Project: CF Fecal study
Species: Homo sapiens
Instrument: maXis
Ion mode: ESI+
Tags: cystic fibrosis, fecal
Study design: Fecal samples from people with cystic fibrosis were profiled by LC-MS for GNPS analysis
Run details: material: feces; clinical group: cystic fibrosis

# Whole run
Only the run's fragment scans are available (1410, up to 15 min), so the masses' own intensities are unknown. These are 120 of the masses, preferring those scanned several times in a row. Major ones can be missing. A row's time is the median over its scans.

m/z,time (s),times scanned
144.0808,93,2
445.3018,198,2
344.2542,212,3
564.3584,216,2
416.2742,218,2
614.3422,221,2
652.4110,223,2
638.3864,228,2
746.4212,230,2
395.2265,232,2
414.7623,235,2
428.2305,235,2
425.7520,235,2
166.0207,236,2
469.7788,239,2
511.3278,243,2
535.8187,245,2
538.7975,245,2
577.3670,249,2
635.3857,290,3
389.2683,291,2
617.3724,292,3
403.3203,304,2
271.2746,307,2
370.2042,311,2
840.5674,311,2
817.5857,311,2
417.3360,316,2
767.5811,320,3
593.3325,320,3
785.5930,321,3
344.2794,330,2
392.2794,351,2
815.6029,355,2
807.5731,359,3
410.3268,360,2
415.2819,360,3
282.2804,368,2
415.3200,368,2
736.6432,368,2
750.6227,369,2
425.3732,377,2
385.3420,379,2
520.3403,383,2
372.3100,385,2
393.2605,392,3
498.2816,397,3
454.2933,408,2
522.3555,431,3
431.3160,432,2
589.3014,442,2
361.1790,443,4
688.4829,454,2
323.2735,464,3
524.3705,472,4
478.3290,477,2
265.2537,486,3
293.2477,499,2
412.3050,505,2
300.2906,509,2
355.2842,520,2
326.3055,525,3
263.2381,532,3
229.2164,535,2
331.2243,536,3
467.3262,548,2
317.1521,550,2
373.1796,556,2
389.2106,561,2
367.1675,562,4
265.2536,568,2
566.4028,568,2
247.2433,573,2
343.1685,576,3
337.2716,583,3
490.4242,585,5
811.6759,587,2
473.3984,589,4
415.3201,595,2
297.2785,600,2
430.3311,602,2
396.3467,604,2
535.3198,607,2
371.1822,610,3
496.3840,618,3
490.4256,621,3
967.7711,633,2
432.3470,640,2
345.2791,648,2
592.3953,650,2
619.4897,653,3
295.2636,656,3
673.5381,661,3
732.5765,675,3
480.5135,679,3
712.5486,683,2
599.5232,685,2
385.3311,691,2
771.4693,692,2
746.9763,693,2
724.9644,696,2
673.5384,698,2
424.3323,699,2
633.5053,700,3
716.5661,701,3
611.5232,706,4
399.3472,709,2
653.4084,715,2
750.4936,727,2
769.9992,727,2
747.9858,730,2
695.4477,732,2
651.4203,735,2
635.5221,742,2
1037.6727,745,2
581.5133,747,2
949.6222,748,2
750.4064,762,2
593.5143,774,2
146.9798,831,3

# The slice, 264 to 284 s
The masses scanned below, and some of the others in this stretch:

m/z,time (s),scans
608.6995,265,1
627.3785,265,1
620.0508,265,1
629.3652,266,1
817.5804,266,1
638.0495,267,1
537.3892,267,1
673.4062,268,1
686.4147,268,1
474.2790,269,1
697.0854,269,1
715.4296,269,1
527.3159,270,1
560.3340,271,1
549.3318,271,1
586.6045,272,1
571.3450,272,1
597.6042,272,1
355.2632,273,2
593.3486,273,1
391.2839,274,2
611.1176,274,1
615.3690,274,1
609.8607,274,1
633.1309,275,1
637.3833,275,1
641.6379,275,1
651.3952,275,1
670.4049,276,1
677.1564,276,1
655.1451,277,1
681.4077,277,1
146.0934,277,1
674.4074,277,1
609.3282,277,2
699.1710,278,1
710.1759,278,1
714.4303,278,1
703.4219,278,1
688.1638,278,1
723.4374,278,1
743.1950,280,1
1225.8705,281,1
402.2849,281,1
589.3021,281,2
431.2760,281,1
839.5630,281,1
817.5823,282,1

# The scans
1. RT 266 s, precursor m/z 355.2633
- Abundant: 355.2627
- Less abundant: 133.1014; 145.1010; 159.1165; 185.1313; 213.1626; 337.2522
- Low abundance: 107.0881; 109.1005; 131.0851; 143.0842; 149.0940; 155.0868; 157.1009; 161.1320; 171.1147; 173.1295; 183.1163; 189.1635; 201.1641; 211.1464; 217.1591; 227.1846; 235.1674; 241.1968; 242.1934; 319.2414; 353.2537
Ion formula C24H35O2+; adduct and structure open. May be an in-source fragment. Estimated probability 0.99.
Assigned peaks: 109.1005 = C8H13+; 131.0851 = C10H11+; 133.1014 = C10H13+; 145.1010 = C11H13+; 157.1009 = C12H13+; 159.1165 = C12H15+; 161.1320 = C12H17+; 183.1163 = C14H15+; 185.1313 = C14H17+; 189.1635 = C14H21+; 201.1641 = C15H21+; 213.1626 = C16H21+; 217.1591 = C15H21O+; 319.2414 = C24H31+ (loss of 2 H2O); 337.2522 = C24H33O+ (loss of H2O); 355.2627 = C24H35O2+ (precursor)

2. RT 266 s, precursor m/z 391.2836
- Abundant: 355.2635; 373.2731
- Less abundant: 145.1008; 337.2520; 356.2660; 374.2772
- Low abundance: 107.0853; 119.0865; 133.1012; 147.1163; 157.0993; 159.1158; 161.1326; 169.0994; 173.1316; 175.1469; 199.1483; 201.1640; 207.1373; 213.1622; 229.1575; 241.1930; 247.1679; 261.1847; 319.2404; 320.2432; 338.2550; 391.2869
Ion formula C24H39O4+; adduct and structure open. Estimated probability 1.00. Class: Steroids and steroid derivatives.
Assigned peaks: 107.0853 = C8H11+; 133.1012 = C10H13+; 145.1008 = C11H13+; 147.1163 = C11H15+; 159.1158 = C12H15+; 161.1326 = C12H17+; 173.1316 = C13H17+; 199.1483 = C15H19+; 207.1373 = C13H19O2+; 247.1679 = C16H23O2+; 319.2404 = C24H31+; 337.2520 = C24H33O+ (loss of 3 H2O); 355.2635 = C24H35O2+ (loss of 2 H2O); 373.2731 = C24H37O3+ (loss of H2O); 391.2869 = C24H39O4+ (precursor)

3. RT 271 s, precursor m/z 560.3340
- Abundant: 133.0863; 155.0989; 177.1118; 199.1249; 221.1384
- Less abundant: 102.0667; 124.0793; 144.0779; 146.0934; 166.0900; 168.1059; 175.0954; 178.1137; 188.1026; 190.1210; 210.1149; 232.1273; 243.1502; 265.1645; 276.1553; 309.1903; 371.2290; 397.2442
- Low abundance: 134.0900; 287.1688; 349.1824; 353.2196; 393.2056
Small ions: 133.0863 C6H13O3+. Often a marker: 133.0863 (polyethylene glycol unit); isomers are possible.

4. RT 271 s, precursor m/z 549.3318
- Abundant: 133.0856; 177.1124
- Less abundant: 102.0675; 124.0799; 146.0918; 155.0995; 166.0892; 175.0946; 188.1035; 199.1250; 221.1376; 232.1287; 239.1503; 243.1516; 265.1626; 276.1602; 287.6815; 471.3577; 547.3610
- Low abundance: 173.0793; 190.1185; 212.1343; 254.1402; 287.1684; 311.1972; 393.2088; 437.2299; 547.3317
Small ions: 146.0918 C5H12N3O2+.

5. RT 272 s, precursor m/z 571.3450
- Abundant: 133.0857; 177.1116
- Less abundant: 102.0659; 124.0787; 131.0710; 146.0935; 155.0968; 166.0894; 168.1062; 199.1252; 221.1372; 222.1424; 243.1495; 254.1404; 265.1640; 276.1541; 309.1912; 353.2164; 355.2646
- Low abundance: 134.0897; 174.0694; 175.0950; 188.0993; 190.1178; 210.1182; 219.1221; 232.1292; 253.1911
Small ions: 131.0710 C6H11O3+, 102.0659 C3H8N3O+.

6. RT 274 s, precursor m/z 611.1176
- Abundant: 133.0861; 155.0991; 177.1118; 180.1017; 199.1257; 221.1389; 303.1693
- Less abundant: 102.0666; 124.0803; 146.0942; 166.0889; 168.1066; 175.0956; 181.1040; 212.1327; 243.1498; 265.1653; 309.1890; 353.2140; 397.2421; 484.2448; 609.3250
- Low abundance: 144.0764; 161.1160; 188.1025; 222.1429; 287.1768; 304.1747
Small ions: 144.0764 C5H10N3O2+, 133.0861 C6H13O3+. Often a marker: 133.0861 (polyethylene glycol unit); isomers are possible.

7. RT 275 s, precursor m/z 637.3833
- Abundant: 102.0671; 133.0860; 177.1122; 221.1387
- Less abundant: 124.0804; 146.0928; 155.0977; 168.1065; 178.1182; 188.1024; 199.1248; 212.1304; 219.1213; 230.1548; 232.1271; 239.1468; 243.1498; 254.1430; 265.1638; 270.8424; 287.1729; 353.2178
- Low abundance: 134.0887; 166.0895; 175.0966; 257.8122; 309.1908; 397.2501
Small ions: 133.0860 C6H13O3+. Often a marker: 133.0860 (polyethylene glycol unit); isomers are possible.

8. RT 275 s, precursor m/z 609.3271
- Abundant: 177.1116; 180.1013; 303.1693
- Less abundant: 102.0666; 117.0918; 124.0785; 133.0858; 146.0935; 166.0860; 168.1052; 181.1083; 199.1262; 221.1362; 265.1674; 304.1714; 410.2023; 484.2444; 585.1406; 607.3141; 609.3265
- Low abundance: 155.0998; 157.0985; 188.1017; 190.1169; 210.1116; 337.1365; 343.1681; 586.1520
Likely formula C33H44N4O7 ([M+H]+, ion C33H45N4O7+). Estimated probability 0.75.
Assigned peaks: 102.0666 = C3H8N3O+; 117.0918 = C6H13O2+; 166.0860 = C9H12NO2+; 180.1013 = C10H14NO2+; 181.1083 = C8H13N4O+; 188.1017 = C7H14N3O3+; 210.1116 = C11H16NO3+; 265.1674 = C15H23NO3+•; 303.1693 = C17H23N2O3+; 343.1681 = C24H23O2+; 410.2023 = C20H30N2O7+•; 484.2444 = C26H34N3O6+; 609.3265 = C33H45N4O7+ (precursor)

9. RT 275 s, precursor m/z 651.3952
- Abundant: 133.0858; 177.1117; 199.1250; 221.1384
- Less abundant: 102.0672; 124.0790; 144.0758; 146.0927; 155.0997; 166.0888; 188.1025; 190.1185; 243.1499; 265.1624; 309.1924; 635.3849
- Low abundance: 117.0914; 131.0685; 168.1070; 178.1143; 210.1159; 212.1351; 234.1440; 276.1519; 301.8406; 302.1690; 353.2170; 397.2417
Small ions: 144.0758 C5H10N3O2+, 117.0914 C6H13O2+.

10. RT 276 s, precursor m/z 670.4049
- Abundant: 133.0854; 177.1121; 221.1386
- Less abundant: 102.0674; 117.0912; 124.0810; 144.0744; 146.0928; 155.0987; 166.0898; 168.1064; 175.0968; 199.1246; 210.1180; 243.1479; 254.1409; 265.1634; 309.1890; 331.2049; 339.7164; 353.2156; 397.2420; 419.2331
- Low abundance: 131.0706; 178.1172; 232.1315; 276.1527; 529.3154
Small ions: 131.0706 C6H11O3+, 117.0912 C6H13O2+.

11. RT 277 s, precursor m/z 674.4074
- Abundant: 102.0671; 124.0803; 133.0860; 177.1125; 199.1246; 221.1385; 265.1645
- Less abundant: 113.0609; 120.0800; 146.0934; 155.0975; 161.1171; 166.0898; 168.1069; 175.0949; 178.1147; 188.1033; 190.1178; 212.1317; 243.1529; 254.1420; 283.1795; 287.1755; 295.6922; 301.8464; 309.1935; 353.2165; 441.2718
Small ions: 133.0860 C6H13O3+, 120.0800 C8H10N+. Often a marker: 133.0860 (polyethylene glycol unit); isomers are possible.

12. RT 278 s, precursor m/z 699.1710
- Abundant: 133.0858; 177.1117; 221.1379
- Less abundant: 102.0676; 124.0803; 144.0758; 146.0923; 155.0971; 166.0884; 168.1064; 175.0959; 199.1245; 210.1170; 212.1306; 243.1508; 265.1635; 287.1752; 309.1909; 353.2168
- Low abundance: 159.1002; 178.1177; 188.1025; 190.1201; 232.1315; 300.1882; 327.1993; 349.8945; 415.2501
Small ions: 144.0758 C5H10N3O2+.

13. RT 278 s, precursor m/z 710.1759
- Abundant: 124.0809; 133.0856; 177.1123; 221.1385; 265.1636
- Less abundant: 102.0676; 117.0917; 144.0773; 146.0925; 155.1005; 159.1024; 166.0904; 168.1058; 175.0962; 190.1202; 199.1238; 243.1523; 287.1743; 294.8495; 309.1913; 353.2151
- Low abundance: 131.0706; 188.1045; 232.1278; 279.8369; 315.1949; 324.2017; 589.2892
Small ions: 131.0706 C6H11O3+, 117.0917 C6H13O2+.

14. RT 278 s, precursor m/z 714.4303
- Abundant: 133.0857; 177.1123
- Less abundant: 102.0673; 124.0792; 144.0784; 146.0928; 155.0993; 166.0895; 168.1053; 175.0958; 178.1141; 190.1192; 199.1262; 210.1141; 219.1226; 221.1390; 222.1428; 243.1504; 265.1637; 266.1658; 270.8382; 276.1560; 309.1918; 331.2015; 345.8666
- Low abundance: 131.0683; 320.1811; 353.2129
No annotation.

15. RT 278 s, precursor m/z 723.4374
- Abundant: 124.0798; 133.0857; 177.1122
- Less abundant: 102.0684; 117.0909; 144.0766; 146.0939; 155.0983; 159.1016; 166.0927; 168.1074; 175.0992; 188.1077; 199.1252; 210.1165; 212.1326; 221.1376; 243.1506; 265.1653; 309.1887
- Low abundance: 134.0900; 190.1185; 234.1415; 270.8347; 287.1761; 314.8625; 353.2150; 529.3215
Tentatively HO-PEG16-OH, OCCOCCOCCOCCOCCOCCOCCOCCOCCOCCOCCOCCOCCOCCOCCOCCO (C32H66O17, [M+H]+). Estimated probability 0.67.
Ranked candidates for C32H66O17 [M+H]+: HO-PEG16-OH, OCCOCCOCCOCCOCCOCCOCCOCCOCCOCCOCCOCCOCCOCCOCCOCCO 67%; none of these 33%
Assigned peaks: 117.0909 = C6H13O2+; 133.0857 = C6H13O3+; 159.1016 = C8H15O3+; 177.1122 = C8H17O4+; 221.1376 = C10H21O5+; 265.1653 = C12H25O6+; 309.1887 = C14H29O7+; 353.2150 = C16H33O8+; 529.3215 = C24H49O12+

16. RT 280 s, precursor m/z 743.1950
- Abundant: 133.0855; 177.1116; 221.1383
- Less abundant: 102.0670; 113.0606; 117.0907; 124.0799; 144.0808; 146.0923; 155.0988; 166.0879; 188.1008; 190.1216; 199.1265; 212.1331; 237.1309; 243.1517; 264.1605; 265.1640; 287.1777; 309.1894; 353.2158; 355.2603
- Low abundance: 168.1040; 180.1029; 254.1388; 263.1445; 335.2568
Small ions: 144.0808 C10H10N+.

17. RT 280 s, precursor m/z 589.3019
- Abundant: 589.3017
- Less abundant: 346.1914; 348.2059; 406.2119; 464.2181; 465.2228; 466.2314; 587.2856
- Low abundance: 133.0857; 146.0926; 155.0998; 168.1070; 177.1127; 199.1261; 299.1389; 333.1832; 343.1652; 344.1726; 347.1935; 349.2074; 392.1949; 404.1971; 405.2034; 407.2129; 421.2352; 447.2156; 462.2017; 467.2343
Likely formula C33H40N4O6 ([M+H]+, ion C33H41N4O6+). Estimated probability 0.95. Class: Tetrapyrroles and derivatives.
Ranked candidates for C33H40N4O6 [M+H]+: CC=C1C(=Cc2[nH]c(C=C3N=C(CC4NC(=O)C(CC)=C4C)C(C)=C3CCC(=O)O)c(CCC(=O)O)c2C)NC(=O)C1C (in silico) 11%; none of these 89%
Assigned peaks: 146.0926 = C5H12N3O2+; 299.1389 = C17H19N2O3+; 343.1652 = C19H23N2O4+; 346.1914 = C22H24N3O+; 348.2059 = C22H26N3O+; 392.1949 = C23H26N3O3+; 404.1971 = C24H26N3O3+; 406.2119 = C24H28N3O3+; 447.2156 = C28H31O5+; 462.2017 = C26H28N3O5+; 464.2181 = C26H30N3O5+; 466.2314 = C26H32N3O5+; 589.3017 = C33H41N4O6+ (precursor)

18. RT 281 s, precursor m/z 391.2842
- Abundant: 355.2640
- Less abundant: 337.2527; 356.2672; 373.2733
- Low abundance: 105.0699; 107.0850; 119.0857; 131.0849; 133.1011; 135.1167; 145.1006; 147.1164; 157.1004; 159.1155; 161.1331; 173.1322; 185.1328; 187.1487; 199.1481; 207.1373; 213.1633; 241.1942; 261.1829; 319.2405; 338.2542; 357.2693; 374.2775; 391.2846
Ion formula C24H39O4+; adduct and structure open. Estimated probability 1.00. Class: Steroids and steroid derivatives.
Assigned peaks: 133.1011 = C10H13+; 145.1006 = C11H13+; 147.1164 = C11H15+; 199.1481 = C15H19+; 213.1633 = C16H21+; 337.2527 = C24H33O+ (loss of 3 H2O); 355.2640 = C24H35O2+ (loss of 2 H2O); 373.2733 = C24H37O3+ (loss of H2O); 391.2846 = C24H39O4+ (precursor)

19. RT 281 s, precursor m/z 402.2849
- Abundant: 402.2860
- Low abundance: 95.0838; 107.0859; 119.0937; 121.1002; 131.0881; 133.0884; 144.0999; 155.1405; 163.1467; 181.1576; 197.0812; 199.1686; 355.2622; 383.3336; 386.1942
Tentative composition C21H40NO6+. A better scan would help confirm this.

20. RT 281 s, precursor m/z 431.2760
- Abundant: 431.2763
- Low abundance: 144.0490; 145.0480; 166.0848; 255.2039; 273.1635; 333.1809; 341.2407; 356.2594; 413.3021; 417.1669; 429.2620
Tentative composition C24H40NaO5+. A better scan would help confirm this.

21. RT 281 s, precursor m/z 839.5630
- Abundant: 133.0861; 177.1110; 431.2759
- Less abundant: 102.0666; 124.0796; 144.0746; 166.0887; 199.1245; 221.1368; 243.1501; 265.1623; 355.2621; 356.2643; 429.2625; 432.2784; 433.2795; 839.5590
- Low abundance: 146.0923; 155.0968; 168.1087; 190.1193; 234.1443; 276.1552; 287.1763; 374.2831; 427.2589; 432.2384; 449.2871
Tentative composition C48H80NaO10+. Estimated probability 0.73.
Assigned peaks: 431.2759 = C24H40NaO5+; 839.5590 = C48H80NaO10+ (precursor)

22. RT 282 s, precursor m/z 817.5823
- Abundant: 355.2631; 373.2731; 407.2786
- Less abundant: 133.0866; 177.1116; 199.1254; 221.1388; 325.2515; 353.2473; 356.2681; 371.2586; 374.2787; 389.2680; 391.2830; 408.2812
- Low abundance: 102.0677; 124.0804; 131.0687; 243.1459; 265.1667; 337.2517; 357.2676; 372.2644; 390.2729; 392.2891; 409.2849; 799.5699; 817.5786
Ion formula C48H81O10+; adduct and structure open. Estimated probability 0.99. Class: Steroids and steroid derivatives.
Ranked candidates for C24H40O5 [2M+H]+: cholic acid, CC(CCC(=O)O)C1CCC2C3C(O)CC4CC(O)CCC4(C)C3CC(O)C12C 24%; 3alpha,11beta,12beta-Trihydroxy-5beta-cholan-24-oic Acid, CC(CCC(=O)O)C1CCC2C3CCC4CC(O)CCC4(C)C3C(O)C(O)C12C 11%; 6a,12a-Dihydroxylithocholic acid, CC(CCC(=O)O)C1CCC2C3CC(O)C4CC(O)CCC4(C)C3CC(O)C12C 10%; Muricholic acid, CC(CCC(=O)O)C1CCC2C3C(O)C(O)C4CC(O)CCC4(C)C3CCC12C 7%; CC(CCC(=O)O)C1CCC2C3CCC4CC(O)CCC4(CO)C3CC(O)C12C 6%; none of these 42%
Assigned peaks: 325.2515 = C23H33O+; 337.2517 = C24H33O+; 353.2473 = C24H33O2+; 355.2631 = C24H35O2+; 371.2586 = C24H35O3+; 373.2731 = C24H37O3+; 389.2680 = C24H37O4+; 391.2830 = C24H39O4+; 407.2786 = C24H39O5+; 799.5699 = C48H79O9+ (loss of H2O); 817.5786 = C48H81O10+ (precursor)

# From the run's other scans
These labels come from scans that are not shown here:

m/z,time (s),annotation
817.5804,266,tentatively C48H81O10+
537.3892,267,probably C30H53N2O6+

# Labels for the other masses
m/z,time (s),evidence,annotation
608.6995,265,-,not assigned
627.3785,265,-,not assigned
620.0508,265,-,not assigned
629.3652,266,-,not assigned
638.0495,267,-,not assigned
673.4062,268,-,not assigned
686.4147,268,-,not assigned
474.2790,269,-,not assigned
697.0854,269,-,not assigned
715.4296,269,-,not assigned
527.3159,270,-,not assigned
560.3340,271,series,"likely a PEG-type polymer or detergent, one of a series with steps of C2H4O"
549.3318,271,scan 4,not assigned
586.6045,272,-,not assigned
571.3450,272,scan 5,not assigned
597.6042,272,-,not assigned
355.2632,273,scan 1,C24H35O2+
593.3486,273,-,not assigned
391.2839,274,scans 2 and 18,C24H39O4+
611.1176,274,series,"likely a PEG-type polymer or detergent, one of a series with steps of C2H4O"
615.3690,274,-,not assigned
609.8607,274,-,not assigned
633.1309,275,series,"likely a PEG-type polymer or detergent, one of a series with steps of C2H4O"
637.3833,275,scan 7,not assigned
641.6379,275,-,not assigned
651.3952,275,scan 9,not assigned
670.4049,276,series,"likely a PEG-type polymer or detergent, one of a series with steps of C2H4O"
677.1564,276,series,"likely a PEG-type polymer or detergent, one of a series with steps of C2H4O"
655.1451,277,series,"likely a PEG-type polymer or detergent, one of a series with steps of C2H4O"
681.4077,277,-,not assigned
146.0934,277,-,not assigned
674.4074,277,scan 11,not assigned
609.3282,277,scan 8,probably C33H44N4O7 [M+H]+
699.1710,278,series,"likely a PEG-type polymer or detergent, one of a series with steps of C2H4O"
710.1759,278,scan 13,not assigned
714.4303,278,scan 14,not assigned
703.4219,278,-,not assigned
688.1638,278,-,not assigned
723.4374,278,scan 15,"tentatively HO-PEG16-OH, C32H66O17 [M+H]+, usually a lab contaminant"
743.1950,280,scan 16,not assigned
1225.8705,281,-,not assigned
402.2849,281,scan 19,tentatively C21H40NO6+
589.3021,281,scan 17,probably C33H40N4O6 [M+H]+
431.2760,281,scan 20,tentatively C24H40NaO5+
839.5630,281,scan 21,tentatively C48H80NaO10+
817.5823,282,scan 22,C48H81O10+